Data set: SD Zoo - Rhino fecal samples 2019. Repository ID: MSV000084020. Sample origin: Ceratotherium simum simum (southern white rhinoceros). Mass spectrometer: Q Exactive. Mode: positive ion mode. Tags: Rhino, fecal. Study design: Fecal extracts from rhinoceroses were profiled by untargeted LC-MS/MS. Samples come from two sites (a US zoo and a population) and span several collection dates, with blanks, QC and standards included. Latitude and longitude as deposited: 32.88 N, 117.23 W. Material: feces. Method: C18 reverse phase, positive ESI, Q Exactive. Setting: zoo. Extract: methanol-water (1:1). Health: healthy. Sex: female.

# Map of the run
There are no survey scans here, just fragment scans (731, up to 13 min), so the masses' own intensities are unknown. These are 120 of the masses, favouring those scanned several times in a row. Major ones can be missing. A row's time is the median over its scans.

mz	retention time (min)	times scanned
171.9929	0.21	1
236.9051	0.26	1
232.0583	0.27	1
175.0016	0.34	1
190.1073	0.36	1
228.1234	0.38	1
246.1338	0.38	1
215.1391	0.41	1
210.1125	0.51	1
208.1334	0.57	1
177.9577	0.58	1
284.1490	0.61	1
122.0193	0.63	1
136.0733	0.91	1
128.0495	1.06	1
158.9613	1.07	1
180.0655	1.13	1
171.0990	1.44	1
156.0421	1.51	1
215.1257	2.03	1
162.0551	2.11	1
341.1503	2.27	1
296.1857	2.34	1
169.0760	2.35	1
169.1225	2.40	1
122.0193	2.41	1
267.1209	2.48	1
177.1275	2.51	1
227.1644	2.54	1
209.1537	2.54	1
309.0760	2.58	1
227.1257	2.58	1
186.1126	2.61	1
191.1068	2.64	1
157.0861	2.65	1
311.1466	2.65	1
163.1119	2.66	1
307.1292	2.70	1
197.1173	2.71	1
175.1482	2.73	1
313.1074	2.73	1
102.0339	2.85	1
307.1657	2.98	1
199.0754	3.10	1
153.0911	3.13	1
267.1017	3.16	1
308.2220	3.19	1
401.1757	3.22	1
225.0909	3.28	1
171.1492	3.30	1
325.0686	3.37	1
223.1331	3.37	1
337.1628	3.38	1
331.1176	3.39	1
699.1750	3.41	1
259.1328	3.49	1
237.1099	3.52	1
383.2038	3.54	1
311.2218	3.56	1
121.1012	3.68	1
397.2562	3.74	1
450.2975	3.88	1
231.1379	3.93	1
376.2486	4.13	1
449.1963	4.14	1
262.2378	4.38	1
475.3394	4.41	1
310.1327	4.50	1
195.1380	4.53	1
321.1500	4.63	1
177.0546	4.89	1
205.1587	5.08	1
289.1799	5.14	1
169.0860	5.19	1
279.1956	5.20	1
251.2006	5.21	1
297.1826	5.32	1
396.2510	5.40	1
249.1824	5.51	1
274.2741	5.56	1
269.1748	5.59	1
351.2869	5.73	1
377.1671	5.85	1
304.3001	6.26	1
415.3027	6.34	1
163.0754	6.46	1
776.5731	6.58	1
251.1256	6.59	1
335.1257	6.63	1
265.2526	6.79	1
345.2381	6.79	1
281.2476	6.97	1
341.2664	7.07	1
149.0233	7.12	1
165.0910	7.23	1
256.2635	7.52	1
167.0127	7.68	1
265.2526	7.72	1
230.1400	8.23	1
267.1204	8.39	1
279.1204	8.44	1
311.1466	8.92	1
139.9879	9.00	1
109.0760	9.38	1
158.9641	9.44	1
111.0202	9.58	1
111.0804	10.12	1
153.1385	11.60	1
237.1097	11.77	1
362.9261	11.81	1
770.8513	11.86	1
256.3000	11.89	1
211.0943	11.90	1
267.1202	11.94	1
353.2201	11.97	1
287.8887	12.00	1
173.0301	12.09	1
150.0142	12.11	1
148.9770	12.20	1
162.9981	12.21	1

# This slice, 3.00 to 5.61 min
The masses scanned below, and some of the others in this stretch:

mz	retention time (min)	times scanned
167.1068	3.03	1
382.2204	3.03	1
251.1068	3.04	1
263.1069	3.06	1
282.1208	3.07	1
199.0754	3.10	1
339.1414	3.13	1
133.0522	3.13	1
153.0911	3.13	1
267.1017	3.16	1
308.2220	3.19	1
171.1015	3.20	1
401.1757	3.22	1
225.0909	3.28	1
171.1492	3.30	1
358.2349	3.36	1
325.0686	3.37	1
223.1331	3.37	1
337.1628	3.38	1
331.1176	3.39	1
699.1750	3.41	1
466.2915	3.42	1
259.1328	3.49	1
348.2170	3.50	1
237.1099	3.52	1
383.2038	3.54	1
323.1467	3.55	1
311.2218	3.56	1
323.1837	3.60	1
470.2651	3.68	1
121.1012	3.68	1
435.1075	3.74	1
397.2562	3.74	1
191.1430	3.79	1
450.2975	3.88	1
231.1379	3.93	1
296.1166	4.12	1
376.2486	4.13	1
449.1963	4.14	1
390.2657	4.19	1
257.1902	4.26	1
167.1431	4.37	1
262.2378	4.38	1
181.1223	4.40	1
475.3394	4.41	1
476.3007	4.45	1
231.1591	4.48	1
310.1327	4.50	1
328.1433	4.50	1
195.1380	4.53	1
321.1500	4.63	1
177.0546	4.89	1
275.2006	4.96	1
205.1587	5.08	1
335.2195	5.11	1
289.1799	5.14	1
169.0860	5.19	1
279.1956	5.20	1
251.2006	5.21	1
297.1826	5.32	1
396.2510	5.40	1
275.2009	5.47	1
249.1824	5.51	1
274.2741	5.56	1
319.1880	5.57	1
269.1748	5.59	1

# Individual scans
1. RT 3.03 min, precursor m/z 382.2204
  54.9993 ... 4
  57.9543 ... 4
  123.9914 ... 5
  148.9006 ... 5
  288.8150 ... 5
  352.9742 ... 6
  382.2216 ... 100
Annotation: Tentative composition C18H33NNaO6+. Another ion of the same compound would help confirm this.

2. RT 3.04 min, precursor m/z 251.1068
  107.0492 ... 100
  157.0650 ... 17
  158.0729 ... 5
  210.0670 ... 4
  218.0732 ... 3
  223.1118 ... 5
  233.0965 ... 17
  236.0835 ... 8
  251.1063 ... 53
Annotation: Composition C17H15O2+; not identified further.
Peak assignments:
  107.0492 C7H7O+ loss of C10H8O
  157.0650 C11H9O+ loss of C6H6O
  223.1118 C16H15O+ loss of CO
  233.0965 C17H13O+ loss of H2O
  251.1063 C17H15O2+ precursor

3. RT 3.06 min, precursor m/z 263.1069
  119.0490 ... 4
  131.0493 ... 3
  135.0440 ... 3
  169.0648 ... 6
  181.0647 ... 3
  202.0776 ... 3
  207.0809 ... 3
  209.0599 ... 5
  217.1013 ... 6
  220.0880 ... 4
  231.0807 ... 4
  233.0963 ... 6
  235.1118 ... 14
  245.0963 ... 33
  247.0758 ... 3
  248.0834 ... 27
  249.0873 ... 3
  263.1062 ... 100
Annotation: Composition C18H15O2+; not identified further.
Peak assignments:
  119.0490 C8H7O+ loss of C10H8O
  131.0493 C9H7O+ loss of C9H8O
  135.0440 C8H7O2+ loss of C10H8
  169.0648 C12H9O+ loss of C6H6O
  181.0647 C13H9O+ loss of C5H6O
  207.0809 C15H11O+ loss of C3H4O
  209.0599 C14H9O2+ loss of C4H6
  217.1013 C17H13+ loss of CH2O2
  220.0880 C16H12O+•
  231.0807 C17H11O+ loss of CH4O
  233.0963 C17H13O+ loss of CH2O
  235.1118 C17H15O+ loss of CO
  245.0963 C18H13O+ loss of H2O
  247.0758 C17H11O2+ loss of CH4
  248.0834 C17H12O2+•
  263.1062 C18H15O2+ precursor

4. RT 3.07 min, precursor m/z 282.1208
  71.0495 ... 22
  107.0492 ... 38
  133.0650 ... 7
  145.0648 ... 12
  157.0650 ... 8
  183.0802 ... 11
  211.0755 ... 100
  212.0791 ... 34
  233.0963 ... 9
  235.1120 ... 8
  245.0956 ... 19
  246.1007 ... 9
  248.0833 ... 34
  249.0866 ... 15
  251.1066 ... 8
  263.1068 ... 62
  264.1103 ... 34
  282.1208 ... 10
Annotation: Reads as calcium adduct ion (CaC13H24NOS+).

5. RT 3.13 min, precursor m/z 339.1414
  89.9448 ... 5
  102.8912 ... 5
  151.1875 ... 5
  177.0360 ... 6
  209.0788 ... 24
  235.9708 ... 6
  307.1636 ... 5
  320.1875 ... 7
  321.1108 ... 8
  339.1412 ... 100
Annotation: Tentative composition C15H24NaO7+.

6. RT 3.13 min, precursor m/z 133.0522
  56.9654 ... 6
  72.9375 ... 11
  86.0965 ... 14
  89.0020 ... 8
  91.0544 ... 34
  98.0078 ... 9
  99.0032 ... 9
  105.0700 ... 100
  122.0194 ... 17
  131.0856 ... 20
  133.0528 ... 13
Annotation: By mass alone: 91.0544 C7H7+.

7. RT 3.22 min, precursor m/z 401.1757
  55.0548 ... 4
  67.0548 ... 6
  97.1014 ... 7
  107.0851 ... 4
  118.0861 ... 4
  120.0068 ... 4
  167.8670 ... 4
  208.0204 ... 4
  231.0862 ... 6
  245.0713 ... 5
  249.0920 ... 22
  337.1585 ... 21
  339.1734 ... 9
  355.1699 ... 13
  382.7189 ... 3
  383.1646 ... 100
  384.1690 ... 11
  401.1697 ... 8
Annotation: Mass differences fit H2O to 383.1646, CH2O2 to 355.1699. By mass alone: 97.1014 C7H13+, 67.0548 C5H7+.

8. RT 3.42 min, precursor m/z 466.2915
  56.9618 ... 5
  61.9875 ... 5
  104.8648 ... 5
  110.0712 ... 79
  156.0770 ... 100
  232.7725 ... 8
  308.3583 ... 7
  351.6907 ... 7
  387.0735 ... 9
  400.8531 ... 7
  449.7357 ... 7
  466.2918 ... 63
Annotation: Likely formula C24H39N3O6 ([M+H]+, ion C24H40N3O6+). Likely class: Carboxylic acids and derivatives. A better scan would help confirm this.
Peak assignments:
  110.0712 C5H8N3+
  156.0770 C6H10N3O2+
  466.2918 C24H40N3O6+ precursor

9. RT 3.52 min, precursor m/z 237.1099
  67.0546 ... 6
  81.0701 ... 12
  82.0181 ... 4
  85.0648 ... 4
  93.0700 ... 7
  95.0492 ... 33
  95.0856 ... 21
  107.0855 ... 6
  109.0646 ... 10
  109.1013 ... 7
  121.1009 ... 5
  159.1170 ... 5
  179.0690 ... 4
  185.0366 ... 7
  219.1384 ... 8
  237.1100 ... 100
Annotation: Tentative composition C11H18NaO4+.
Peak assignments:
  67.0546 C5H7+ loss of C6H11NaO4
  81.0701 C6H9+ loss of C5H9NaO4
  85.0648 C5H9O+ loss of C6H9NaO3
  93.0700 C7H9+ loss of C4H9NaO4
  95.0492 C6H7O+ loss of C5H11NaO3
  95.0856 C7H11+ loss of C4H7NaO4
  107.0855 C8H11+ loss of C3H7NaO4
  109.0646 C7H9O+ loss of C4H9NaO3
  109.1013 C8H13+ loss of C3H5NaO4
  121.1009 C9H13+ loss of C2H5NaO4
  179.0690 C8H12NaO3+ loss of C3H6O
  237.1100 C11H18NaO4+ precursor

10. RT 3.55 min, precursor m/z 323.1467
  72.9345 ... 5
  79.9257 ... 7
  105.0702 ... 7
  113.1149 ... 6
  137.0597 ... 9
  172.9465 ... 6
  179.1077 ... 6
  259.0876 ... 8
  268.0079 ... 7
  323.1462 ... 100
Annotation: Composition C15H24NaO6+; not identified further. A better scan would help confirm this.

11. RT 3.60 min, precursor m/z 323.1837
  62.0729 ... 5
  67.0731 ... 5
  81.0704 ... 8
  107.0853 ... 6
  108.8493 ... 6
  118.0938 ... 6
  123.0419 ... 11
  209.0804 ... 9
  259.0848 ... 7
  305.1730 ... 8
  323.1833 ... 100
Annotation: Tentative composition C16H28NaO5+. A better scan would help confirm this.

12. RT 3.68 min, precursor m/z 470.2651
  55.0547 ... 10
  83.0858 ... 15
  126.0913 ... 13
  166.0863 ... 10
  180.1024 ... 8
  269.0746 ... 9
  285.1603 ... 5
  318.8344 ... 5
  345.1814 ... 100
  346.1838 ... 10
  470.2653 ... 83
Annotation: Tentative composition C26H36N3O5+. May be an in-source fragment.
Peak assignments:
  55.0547 C4H7+
  83.0858 C6H11+
  126.0913 C7H12NO+
  166.0863 C9H12NO2+
  180.1024 C10H14NO2+
  285.1603 C17H21N2O2+ loss of C9H15NO3
  345.1814 C19H25N2O4+ loss of C7H11NO
  470.2653 C26H36N3O5+ precursor

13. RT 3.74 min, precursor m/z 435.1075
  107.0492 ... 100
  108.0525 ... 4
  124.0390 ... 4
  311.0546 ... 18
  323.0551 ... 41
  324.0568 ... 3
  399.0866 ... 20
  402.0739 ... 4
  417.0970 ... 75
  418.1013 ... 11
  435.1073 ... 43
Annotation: Likely formula C24H18O8 ([M+H]+, ion C24H19O8+).
Peak assignments:
  107.0492 C7H7O+
  311.0546 C17H11O6+ loss of C7H8O2
  323.0551 C18H11O6+ loss of C6H8O2
  399.0866 C24H15O6+ loss of 2 H2O
  417.0970 C24H17O7+ loss of H2O
  435.1073 C24H19O8+ precursor

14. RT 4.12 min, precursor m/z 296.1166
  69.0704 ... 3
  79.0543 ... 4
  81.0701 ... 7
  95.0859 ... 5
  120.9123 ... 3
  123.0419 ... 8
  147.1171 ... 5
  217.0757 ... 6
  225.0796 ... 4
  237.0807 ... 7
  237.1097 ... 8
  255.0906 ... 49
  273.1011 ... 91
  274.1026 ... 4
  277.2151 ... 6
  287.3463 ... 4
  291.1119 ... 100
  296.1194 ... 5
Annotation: By mass alone: 95.0859 C7H11+, 81.0701 C6H9+.

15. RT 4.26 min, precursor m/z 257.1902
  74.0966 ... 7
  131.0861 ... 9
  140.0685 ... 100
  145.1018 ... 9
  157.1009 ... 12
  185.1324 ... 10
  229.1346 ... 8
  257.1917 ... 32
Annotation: Tentative composition C18H25O+. Much of the strong signal is not assigned to this ion.

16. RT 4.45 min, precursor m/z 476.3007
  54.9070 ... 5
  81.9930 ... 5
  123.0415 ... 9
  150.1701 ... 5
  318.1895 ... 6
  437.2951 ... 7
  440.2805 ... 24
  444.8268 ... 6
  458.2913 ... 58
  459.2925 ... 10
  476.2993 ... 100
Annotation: Composition C27H42NO6+; not identified further. A better scan would help confirm this.
Ranked candidates for C27H43NO7 [M+H-H2O]+:
  Zygadenine, CC1CCC2N(C1)CC1C(C(O)C(O)C3(O)C1CC14OC5(O)C(O)CCC1(C)C5CCC34)C2(C)O: 11%
  something else: 89%
Peak assignments:
  81.9930 C3NO2+
  440.2805 C27H38NO4+ loss of 2 H2O
  458.2913 C27H40NO5+ loss of H2O
  476.2993 C27H42NO6+ precursor

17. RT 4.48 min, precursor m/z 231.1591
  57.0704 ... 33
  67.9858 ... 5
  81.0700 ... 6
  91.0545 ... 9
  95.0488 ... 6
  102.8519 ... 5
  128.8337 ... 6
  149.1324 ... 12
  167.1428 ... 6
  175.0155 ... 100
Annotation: Likely formula C12H22O4 ([M+H]+, ion C12H23O4+). Much of the strong signal is not assigned to this ion.

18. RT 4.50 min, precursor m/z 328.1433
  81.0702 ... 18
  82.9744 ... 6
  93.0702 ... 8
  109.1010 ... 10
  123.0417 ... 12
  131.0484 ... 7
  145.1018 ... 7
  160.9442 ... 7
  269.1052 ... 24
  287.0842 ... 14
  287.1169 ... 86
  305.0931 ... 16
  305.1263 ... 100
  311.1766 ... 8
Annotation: By mass alone: 145.1018 C11H13+, 109.1010 C8H13+, 93.0702 C7H9+, 81.0702 C6H9+.

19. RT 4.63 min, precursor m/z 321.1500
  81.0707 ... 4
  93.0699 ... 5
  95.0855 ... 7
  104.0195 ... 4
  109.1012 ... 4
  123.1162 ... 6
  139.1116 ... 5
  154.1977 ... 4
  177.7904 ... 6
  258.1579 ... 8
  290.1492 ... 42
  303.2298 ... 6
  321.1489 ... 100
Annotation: By mass alone: 139.1116 C9H15O+, 109.1012 C8H13+, 95.0855 C7H11+, 93.0699 C7H9+.

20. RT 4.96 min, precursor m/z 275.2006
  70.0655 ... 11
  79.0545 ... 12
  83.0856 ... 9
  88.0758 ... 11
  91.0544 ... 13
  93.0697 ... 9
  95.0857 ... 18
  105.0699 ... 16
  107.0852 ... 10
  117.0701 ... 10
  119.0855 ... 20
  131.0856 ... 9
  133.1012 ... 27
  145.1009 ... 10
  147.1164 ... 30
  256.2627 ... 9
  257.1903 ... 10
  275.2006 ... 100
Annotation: Mass differences fit H2O to 257.1903. By mass alone: 147.1164 C11H15+, 145.1009 C11H13+, 133.1012 C10H13+, 131.0856 C10H11+, 119.0855 C9H11+, 117.0701 C9H9+, 107.0852 C8H11+, 105.0699 C8H9+, 95.0857 C7H11+, 93.0697 C7H9+, 91.0544 C7H7+, 83.0856 C6H11+, 79.0545 C6H7+, 70.0655 C4H8N+.

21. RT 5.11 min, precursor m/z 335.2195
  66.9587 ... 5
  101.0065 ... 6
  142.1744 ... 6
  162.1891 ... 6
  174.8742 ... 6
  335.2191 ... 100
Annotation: Tentative composition C18H32NaO4+.

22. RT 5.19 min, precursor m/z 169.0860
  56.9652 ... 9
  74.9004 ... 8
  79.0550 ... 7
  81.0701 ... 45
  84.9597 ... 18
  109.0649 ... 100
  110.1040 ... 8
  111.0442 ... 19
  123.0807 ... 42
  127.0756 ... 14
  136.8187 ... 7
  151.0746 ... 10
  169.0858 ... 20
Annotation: Likely formula C9H12O3 ([M+H]+, ion C9H13O3+).
Ranked candidates for C9H12O3 [M+H]+:
  3-methyl-2-(3-oxobutyl)-2H-furan-5-one, CC(=O)CCC1OC(=O)C=C1C: 18%
  3,5-dimethyl-5-(2-oxopropyl)furan-2-one, CC(=O)CC1(C)C=C(C)C(=O)O1: 14%
  CC(=O)CCC1=C(C)COC1=O (in silico): 7%
  CC(=O)CC1OC(=O)C(C)=C1C (in silico): 3%
  something else: 58%
Peak assignments:
  79.0550 C6H7+ loss of C3H6O3
  81.0701 C6H9+ loss of C3H4O3
  109.0649 C7H9O+ loss of C2H4O2
  111.0442 C6H7O2+ loss of C3H6O
  123.0807 C8H11O+ loss of CH2O2
  127.0756 C7H11O2+ loss of C2H2O
  151.0746 C9H11O2+ loss of H2O
  169.0858 C9H13O3+ precursor

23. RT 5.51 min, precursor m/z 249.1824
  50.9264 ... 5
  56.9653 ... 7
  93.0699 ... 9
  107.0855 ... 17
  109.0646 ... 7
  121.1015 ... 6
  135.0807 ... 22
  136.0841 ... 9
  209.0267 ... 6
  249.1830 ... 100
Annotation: Composition C14H26NaO2+; not identified further. Another ion of the same compound would help confirm this.

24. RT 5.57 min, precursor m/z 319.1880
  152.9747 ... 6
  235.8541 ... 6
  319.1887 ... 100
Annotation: Tentative composition C17H28NaO4+. Another ion of the same compound would help confirm this.

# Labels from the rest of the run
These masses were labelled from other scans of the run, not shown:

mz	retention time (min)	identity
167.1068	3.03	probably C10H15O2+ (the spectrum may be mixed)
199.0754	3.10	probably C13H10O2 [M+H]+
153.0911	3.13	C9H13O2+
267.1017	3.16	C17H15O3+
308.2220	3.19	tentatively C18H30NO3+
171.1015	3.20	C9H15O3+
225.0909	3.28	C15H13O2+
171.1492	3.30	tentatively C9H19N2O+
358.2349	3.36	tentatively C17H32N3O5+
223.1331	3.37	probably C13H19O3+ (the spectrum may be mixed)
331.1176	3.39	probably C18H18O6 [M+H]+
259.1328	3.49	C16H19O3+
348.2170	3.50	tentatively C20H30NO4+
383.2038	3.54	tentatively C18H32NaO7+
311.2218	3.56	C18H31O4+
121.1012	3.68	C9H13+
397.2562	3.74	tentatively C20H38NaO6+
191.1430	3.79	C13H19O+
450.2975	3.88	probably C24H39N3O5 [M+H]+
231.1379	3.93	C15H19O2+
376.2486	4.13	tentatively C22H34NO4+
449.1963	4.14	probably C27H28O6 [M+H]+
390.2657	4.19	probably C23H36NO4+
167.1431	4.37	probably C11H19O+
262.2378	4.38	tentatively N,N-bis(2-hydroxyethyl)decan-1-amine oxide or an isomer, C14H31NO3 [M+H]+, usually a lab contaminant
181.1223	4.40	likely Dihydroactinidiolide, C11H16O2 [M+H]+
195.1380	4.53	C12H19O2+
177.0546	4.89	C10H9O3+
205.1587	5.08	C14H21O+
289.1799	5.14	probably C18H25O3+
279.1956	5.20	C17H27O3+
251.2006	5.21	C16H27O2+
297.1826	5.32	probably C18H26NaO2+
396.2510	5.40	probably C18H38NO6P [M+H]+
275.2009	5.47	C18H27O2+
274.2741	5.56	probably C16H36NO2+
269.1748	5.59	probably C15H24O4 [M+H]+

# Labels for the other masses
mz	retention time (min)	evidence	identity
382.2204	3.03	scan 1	tentatively C18H33NNaO6+
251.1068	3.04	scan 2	C17H15O2+
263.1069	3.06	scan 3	C18H15O2+
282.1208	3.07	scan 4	probably a calcium adduct ion
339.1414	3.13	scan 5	tentatively C15H24NaO7+
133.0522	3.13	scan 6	unassigned
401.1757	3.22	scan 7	unassigned
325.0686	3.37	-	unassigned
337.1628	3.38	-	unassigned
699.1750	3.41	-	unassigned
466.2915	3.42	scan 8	probably C24H39N3O6 [M+H]+
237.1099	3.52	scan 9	tentatively C11H18NaO4+
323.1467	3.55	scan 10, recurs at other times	probably C15H24NaO6+ (perhaps background, or a peak's tail)
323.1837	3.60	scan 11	tentatively C16H28NaO5+
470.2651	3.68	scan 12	tentatively C26H36N3O5+
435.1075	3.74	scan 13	probably C24H18O8 [M+H]+
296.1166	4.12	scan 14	unassigned
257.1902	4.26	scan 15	tentatively C18H25O+ (the spectrum may be mixed)
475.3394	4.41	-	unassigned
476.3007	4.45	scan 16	probably C27H42NO6+
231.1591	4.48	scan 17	probably C12H22O4 [M+H]+ (the spectrum may be mixed)
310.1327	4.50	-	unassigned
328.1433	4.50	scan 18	unassigned
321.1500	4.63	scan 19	unassigned
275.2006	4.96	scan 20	unassigned
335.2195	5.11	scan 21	tentatively C18H32NaO4+
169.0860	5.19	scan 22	probably C9H12O3 [M+H]+
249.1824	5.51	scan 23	probably C14H26NaO2+
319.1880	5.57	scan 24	tentatively C17H28NaO4+